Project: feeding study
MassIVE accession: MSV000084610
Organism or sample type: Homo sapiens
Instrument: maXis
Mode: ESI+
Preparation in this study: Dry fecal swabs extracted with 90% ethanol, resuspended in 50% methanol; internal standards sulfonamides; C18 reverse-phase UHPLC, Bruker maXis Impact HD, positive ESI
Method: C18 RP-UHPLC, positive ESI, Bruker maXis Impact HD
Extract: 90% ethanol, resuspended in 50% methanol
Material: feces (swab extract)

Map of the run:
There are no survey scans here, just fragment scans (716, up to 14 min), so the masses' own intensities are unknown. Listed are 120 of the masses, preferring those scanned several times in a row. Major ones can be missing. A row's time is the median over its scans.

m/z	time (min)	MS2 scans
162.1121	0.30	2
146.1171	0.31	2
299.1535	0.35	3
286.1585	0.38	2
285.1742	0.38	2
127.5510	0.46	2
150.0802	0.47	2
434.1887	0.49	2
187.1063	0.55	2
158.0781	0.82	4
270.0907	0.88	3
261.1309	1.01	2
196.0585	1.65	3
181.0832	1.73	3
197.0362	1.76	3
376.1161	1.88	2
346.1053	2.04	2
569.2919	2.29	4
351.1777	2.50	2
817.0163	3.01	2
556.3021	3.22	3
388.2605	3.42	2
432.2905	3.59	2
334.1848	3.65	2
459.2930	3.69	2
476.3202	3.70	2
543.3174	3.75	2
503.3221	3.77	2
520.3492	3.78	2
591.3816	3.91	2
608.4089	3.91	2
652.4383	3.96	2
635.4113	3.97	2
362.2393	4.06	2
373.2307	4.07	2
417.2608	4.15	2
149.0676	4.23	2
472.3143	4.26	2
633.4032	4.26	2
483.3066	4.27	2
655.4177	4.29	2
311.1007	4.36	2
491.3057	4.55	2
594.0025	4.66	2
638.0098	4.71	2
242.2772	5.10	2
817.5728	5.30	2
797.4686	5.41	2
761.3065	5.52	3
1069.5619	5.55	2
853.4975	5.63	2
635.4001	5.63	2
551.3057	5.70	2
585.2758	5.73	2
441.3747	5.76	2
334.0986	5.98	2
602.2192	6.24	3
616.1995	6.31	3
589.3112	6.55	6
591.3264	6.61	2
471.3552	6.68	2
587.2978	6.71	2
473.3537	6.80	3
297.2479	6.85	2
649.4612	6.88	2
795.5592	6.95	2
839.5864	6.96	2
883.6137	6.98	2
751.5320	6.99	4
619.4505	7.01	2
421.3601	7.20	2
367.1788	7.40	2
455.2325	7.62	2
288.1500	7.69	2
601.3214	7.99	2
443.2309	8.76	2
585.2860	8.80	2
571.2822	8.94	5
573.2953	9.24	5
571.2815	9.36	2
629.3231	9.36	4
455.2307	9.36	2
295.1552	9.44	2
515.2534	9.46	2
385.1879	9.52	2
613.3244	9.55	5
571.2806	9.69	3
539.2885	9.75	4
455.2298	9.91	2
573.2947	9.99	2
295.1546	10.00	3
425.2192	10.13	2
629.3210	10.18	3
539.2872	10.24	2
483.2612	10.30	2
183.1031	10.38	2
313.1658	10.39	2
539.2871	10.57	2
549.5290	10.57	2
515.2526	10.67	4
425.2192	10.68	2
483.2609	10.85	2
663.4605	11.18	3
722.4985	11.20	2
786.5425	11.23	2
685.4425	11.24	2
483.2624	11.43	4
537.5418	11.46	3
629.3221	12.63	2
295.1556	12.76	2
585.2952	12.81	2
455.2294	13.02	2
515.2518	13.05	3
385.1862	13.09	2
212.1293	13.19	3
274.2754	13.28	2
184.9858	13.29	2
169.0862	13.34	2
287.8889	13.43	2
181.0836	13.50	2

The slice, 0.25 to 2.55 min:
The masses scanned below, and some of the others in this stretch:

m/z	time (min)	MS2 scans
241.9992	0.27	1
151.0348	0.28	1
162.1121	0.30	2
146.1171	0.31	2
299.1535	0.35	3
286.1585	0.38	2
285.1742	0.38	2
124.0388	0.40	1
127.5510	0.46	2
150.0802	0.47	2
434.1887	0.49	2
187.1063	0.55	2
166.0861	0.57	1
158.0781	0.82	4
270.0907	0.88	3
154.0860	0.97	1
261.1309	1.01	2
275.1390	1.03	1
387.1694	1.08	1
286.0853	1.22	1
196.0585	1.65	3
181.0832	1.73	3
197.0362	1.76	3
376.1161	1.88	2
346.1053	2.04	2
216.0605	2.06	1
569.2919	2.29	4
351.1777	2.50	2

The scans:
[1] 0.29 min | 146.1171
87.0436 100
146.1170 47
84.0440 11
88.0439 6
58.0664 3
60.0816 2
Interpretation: Ion formula C7H16NO2+; adduct and structure open. Class: Organonitrogen compounds.
Assigned peaks:
  84.0440: C4H6NO+
  87.0436: C4H7O2+ (loss of C3H9N)
  146.1170: precursor

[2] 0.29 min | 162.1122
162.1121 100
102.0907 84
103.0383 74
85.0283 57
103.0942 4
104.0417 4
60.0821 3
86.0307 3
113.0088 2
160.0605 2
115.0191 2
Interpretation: Ion formula C7H16NO3+; adduct and structure open.
Assigned peaks:
  60.0821: C3H10N+
  85.0283: C4H5O2+
  102.0907: C5H12NO+ (loss of C2H4O2)
  103.0383: C4H7O3+ (loss of C3H9N)
  162.1121: precursor

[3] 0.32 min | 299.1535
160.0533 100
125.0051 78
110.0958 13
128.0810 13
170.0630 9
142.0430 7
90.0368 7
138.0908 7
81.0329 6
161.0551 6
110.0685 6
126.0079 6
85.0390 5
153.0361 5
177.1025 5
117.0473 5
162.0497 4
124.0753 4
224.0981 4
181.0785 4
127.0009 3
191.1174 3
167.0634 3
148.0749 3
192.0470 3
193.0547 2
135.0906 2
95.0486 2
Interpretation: C13H23N4O2S+; most likely C13H22N4O2S as [M+H]+. No structure assigned. Class: Organonitrogen compounds.
Assigned peaks:
  81.0329: C5H5O+
  85.0390: C3H5N2O+
  90.0368: C3H8NS+
  110.0958: C7H12N+
  117.0473: C4H9N2S+
  125.0051: C6H5OS+
  128.0810: C5H10N3O+
  138.0908: C8H12NO+
  142.0430: C5H8N3S+
  153.0361: C8H9OS+
  160.0533: C5H10N3OS+
  170.0630: C8H12NOS+
  177.1025: C10H13N2O+

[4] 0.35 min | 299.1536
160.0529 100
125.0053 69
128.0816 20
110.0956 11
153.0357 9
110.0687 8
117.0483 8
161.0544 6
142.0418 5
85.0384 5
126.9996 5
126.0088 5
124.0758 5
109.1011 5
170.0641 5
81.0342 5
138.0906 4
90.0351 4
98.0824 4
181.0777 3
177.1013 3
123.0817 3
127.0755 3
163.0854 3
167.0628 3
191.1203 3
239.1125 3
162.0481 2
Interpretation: C13H23N4O2S+; most likely C13H22N4O2S as [M+H]+. No structure assigned. Class: Organonitrogen compounds.
Assigned peaks:
  81.0342: C5H5O+
  85.0384: C3H5N2O+
  90.0351: C6H4N+
  109.1011: C8H13+
  110.0956: C7H12N+
  117.0483: C4H9N2S+
  124.0758: C7H10NO+
  125.0053: C6H5OS+
  128.0816: C5H10N3O+
  138.0906: C8H12NO+
  142.0418: C5H8N3S+
  153.0357: C8H9OS+
  160.0529: C5H10N3OS+
  170.0641: C8H12NOS+

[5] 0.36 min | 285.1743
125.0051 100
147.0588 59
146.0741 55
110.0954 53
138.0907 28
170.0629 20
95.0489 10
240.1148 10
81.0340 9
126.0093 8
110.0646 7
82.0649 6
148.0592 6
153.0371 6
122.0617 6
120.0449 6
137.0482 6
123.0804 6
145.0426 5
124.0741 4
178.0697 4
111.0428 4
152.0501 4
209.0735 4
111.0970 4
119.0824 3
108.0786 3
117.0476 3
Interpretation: Tentatively CN=C(NC)NCCSCc1ccc(CN(C)C)o1 (C13H24N4OS, [M+H]+).
Possible structures for C13H24N4OS [M+H]+ (probability):
  CN=C(NC)NCCSCc1ccc(CN(C)C)o1, p=0.70
  none of these, p=0.30
Assigned peaks:
  81.0340: C5H5O+
  82.0649: C5H8N+
  95.0489: C6H7O+
  110.0954: C7H12N+
  120.0449: C7H6NO+
  123.0804: C8H11O+
  125.0051: C6H5OS+
  138.0907: C8H12NO+
  145.0426: C5H9N2OS+
  146.0741: C5H12N3S+
  147.0588: C5H11N2OS+
  153.0371: C8H9OS+
  170.0629: C8H12NOS+
  240.1148: C11H18N3OS+ (loss of C2H7N)

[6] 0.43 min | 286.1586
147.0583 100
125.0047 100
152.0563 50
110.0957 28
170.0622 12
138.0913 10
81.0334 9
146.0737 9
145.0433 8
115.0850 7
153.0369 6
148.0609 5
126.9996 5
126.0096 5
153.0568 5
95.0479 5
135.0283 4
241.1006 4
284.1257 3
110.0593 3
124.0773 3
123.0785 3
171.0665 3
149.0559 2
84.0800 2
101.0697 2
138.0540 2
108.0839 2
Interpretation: C13H24N3O2S+; most likely C13H23N3O2S as [M+H]+. No structure assigned.
Possible structures for C13H23N3O2S [M+H]+ (probability):
  CNC(C=O)NCCSCc1ccc(CN(C)C)o1, p=0.08
  CN(C)Cc1ccc(CSCCNC(=O)N(C)C)o1 (in silico), p=0.06
  none of these, p=0.86
Assigned peaks:
  81.0334: C5H5O+
  110.0957: C7H12N+
  115.0850: C5H11N2O+
  125.0047: C6H5OS+
  138.0913: C8H12NO+
  145.0433: C5H9N2OS+
  146.0737: C5H12N3S+
  147.0583: C5H11N2OS+
  153.0369: C8H9OS+
  170.0622: C8H12NOS+
  241.1006: C11H17N2O2S+ (loss of C2H7N)

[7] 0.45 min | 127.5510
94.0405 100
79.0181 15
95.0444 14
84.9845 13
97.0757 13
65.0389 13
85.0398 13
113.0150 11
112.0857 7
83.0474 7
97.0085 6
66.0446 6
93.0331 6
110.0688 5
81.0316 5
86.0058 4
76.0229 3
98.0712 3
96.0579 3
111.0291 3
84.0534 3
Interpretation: Formula: undetermined. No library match.

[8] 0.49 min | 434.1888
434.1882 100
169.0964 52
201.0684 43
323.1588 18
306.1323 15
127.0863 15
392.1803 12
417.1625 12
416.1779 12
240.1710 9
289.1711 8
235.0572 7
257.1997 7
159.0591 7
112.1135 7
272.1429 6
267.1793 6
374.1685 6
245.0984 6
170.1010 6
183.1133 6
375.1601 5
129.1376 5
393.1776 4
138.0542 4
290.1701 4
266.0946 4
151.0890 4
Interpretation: Tentative composition C17H32N5O4S2+.
Assigned peaks:
  112.1135: C7H14N+
  127.0863: C6H11N2O+
  129.1376: C7H17N2+
  138.0542: C7H8NO2+
  151.0890: C5H15N2OS+
  159.0591: C6H11N2OS+
  169.0964: C8H13N2O2+
  183.1133: C9H15N2O2+
  240.1710: C12H22N3O2+
  266.0946: C12H16N3O2S+
  272.1429: C12H22N3O2S+
  289.1711: C12H25N4O2S+
  306.1323: C12H24N3O2S2+
  323.1588: C12H27N4O2S2+
  374.1685: C15H28N5O2S2+ (loss of C2H4O2)
  392.1803: C15H30N5O3S2+ (loss of C2H2O)
  416.1779: C17H30N5O3S2+ (loss of H2O)
  417.1625: C17H29N4O4S2+ (loss of NH3)
  434.1882: precursor

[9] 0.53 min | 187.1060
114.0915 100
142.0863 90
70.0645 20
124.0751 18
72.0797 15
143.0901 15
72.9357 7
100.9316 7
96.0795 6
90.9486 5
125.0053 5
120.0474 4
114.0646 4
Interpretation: C8H15N2O3+; most likely C8H14N2O3 as [M+H]+. No structure assigned. Class: Carboxylic acids and derivatives.
Assigned peaks:
  70.0645: C4H8N+
  72.0797: C4H10N+
  96.0795: C6H10N+ (loss of C2H5NO3)
  114.0915: C6H12NO+ (loss of C2H3NO2)
  124.0751: C7H10NO+ (loss of CH5NO2)
  142.0863: C7H12NO2+ (loss of CH3NO)

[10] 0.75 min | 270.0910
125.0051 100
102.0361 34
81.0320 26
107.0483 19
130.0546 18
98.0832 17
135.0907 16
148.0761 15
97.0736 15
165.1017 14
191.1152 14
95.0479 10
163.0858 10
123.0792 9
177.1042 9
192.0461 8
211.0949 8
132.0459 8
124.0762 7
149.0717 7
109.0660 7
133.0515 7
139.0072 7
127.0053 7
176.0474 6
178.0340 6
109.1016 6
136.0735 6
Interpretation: Tentative composition C11H16N3O3S+.
Assigned peaks:
  102.0361: C4H8NS+
  107.0483: C7H7O+
  109.0660: C7H9O+
  109.1016: C8H13+
  123.0792: C8H11O+
  124.0762: C7H10NO+
  125.0051: C6H5OS+
  135.0907: C8H11N2+
  148.0761: C9H10NO+
  149.0717: C8H9N2O+
  163.0858: C9H11N2O+
  165.1017: C9H13N2O+
  176.0474: C5H10N3O2S+ (loss of C6H6O)
  192.0461: C10H10NOS+ (loss of CH6N2O2)

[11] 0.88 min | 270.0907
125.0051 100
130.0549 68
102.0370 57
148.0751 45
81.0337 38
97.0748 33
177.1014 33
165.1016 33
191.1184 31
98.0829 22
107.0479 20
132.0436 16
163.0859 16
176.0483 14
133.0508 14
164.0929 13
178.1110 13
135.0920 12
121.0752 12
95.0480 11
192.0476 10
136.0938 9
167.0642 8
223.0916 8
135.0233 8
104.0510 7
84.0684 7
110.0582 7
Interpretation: C11H16N3O3S+; most likely C11H15N3O3S as [M+H]+. No structure assigned.
Assigned peaks:
  81.0337: C5H5O+
  95.0480: C6H7O+
  97.0748: C5H9N2+
  102.0370: C4H8NS+
  107.0479: C7H7O+
  110.0582: C6H8NO+
  121.0752: C7H9N2+
  125.0051: C6H5OS+
  132.0436: C8H6NO+
  135.0920: C8H11N2+
  148.0751: C9H10NO+
  163.0859: C9H11N2O+
  165.1016: C9H13N2O+
  167.0642: C8H11N2S+
  176.0483: C5H10N3O2S+ (loss of C6H6O)
  177.1014: C10H13N2O+ (loss of CH3NO2S)
  191.1184: C11H15N2O+ (loss of HNO2S)
  192.0476: C10H10NOS+ (loss of CH6N2O2)

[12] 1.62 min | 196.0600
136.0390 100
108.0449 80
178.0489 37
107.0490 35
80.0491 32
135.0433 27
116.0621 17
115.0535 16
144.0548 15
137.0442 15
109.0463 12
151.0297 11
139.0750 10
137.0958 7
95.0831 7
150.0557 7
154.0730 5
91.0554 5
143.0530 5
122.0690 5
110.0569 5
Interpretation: Likely N-Acetyl Mesalazine, CC(=O)Nc1ccc(O)c(C(=O)O)c1 (C9H9NO4, [M+H]+). Class: Benzene and substituted derivatives.
Possible structures for C9H9NO4 [M+H]+ (probability):
  N-Acetyl Mesalazine, CC(=O)Nc1ccc(O)c(C(=O)O)c1, p=0.82
  none of these, p=0.18
Assigned peaks:
  80.0491: C5H6N+
  91.0554: C7H7+
  107.0490: C7H7O+ (loss of C2H3NO3)
  108.0449: C6H6NO+ (loss of C3H4O3)
  135.0433: C8H7O2+ (loss of CH3NO2)
  136.0390: C7H6NO2+ (loss of C2H4O2)
  150.0557: C8H8NO2+ (loss of CH2O2)
  178.0489: C9H8NO3+ (loss of H2O)

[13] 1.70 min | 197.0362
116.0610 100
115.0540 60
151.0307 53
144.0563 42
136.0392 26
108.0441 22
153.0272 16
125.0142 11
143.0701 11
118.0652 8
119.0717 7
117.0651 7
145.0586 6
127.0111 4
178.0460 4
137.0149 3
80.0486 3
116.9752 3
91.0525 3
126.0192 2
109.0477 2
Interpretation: C10H10ClO2+; most likely C10H9ClO2 as [M+H]+. No structure assigned.
Assigned peaks:
  115.0540: C9H7+ (loss of CH3ClO2)
  125.0142: C7H6Cl+ (loss of C3H4O2)
  151.0307: C9H8Cl+ (loss of CH2O2)

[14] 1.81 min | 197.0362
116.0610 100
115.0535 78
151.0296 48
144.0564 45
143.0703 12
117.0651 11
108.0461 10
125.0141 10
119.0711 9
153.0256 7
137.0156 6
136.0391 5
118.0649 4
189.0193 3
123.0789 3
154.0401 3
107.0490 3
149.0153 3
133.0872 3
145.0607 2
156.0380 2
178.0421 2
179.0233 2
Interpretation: C10H10ClO2+; most likely C10H9ClO2 as [M+H]+. No structure assigned.
Assigned peaks:
  115.0535: C9H7+ (loss of CH3ClO2)
  125.0141: C7H6Cl+ (loss of C3H4O2)
  137.0156: C8H6Cl+ (loss of C2H4O2)
  151.0296: C9H8Cl+ (loss of CH2O2)

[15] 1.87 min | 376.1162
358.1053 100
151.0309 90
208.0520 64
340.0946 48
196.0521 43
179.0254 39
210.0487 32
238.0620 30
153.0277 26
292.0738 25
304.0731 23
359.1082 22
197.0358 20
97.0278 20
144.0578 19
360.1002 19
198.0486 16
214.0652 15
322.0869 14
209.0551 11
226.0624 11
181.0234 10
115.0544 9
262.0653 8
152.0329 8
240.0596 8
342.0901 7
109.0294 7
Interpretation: C16H23ClNO7+; most likely C16H22ClNO7 as [M+H]+. No structure assigned.
Assigned peaks:
  97.0278: C5H5O2+
  109.0294: C6H5O2+
  115.0544: C9H7+
  144.0578: C7H11ClN+
  151.0309: C9H8Cl+
  179.0254: C10H8ClO+
  196.0521: C10H11ClNO+
  197.0358: C10H10ClO2+
  208.0520: C11H11ClNO+
  226.0624: C11H13ClNO2+
  238.0620: C12H13ClNO2+
  240.0596: C15H11ClN+
  262.0653: C14H13ClNO2+
  292.0738: C15H15ClNO3+
  304.0731: C16H15ClNO3+
  322.0869: C16H17ClNO4+ (loss of 3 H2O)
  340.0946: C16H19ClNO5+ (loss of 2 H2O)
  358.1053: C16H21ClNO6+ (loss of H2O)

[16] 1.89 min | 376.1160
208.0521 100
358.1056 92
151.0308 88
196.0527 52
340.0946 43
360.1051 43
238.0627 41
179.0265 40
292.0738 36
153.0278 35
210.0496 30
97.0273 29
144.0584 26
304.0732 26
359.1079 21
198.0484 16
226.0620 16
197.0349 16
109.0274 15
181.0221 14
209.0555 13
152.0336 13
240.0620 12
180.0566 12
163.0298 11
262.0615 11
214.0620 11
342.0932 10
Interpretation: C16H23ClNO7+; most likely C16H22ClNO7 as [M+H]+. No structure assigned.
Assigned peaks:
  97.0273: C5H5O2+
  109.0274: C6H5O2+
  144.0584: C7H11ClN+
  151.0308: C9H8Cl+
  163.0298: C10H8Cl+
  179.0265: C10H8ClO+
  180.0566: C10H11ClN+
  196.0527: C10H11ClNO+
  197.0349: C10H10ClO2+
  208.0521: C11H11ClNO+
  214.0620: C10H13ClNO2+
  226.0620: C11H13ClNO2+
  238.0627: C12H13ClNO2+
  240.0620: C8H15ClNO5+
  262.0615: C14H13ClNO2+
  292.0738: C15H15ClNO3+
  304.0732: C16H15ClNO3+
  340.0946: C16H19ClNO5+ (loss of 2 H2O)
  358.1056: C16H21ClNO6+ (loss of H2O)

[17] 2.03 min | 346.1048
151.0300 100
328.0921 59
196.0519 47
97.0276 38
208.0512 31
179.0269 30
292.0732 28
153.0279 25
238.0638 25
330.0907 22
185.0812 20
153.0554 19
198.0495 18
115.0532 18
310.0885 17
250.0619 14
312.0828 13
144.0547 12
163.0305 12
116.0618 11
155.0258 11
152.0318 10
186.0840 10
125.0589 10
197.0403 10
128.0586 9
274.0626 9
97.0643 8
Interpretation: C15H21ClNO6+; most likely C15H20ClNO6 as [M+H]+. No structure assigned.
Assigned peaks:
  97.0276: C5H5O2+
  97.0643: C6H9O+
  115.0532: C9H7+
  125.0589: C7H9O2+
  151.0300: C9H8Cl+
  153.0554: C8H9O3+
  155.0258: C8H8ClO+
  163.0305: C10H8Cl+
  179.0269: C10H8ClO+
  185.0812: C9H13O4+
  196.0519: C10H11ClNO+
  208.0512: C11H11ClNO+
  238.0638: C12H13ClNO2+
  250.0619: C13H13ClNO2+
  274.0626: C15H13ClNO2+
  292.0732: C15H15ClNO3+ (loss of 3 H2O)
  328.0921: C15H19ClNO5+ (loss of H2O)

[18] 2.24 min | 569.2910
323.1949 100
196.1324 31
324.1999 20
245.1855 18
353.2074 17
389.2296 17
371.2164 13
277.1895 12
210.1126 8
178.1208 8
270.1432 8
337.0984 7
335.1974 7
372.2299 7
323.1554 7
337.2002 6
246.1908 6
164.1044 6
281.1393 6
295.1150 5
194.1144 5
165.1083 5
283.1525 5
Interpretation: Mass differences fit C6H12O6 to 389.2296, C12H20O10 to 245.1855. Formula: undetermined. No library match.

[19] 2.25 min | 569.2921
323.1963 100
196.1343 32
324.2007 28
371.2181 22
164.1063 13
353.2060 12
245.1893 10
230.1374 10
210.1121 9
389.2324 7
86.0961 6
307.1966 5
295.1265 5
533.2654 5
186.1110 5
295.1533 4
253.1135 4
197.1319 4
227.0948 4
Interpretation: Mass differences fit C12H20O10 to 245.1893. Low-mass fragments fit 86.0961 C5H12N+. Formula: undetermined. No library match.

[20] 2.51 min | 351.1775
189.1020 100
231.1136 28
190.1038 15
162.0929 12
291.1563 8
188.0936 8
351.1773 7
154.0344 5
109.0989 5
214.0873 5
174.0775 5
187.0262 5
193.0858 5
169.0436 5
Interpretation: Ranked ion formulas (unconfirmed): C15H31N2O3S2+, score 0.20. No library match.

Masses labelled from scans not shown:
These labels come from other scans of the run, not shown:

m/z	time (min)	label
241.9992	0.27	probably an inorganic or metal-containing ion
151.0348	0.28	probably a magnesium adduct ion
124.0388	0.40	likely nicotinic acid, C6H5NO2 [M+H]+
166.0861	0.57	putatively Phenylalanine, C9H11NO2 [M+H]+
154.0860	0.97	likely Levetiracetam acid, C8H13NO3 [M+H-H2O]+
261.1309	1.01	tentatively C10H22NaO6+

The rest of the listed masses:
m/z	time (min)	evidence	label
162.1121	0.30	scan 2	C7H16NO3+
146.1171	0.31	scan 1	C7H16NO2+
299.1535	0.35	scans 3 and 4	probably C13H22N4O2S [M+H]+
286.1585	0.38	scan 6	probably C13H23N3O2S [M+H]+
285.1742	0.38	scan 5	tentatively CN=C(NC)NCCSCc1ccc(CN(C)C)o1, C13H24N4OS [M+H]+
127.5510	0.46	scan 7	no label
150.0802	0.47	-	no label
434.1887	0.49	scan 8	tentatively C17H32N5O4S2+
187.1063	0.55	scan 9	probably C8H14N2O3 [M+H]+
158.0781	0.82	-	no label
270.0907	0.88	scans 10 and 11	probably C11H15N3O3S [M+H]+
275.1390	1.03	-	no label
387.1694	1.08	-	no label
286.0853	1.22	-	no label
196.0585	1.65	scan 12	likely N-Acetyl Mesalazine, C9H9NO4 [M+H]+
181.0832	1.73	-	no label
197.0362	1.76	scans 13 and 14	probably C10H9ClO2 [M+H]+
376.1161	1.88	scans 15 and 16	probably C16H22ClNO7 [M+H]+
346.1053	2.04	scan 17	probably C15H20ClNO6 [M+H]+
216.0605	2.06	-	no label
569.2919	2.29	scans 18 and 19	no label
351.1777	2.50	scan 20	no label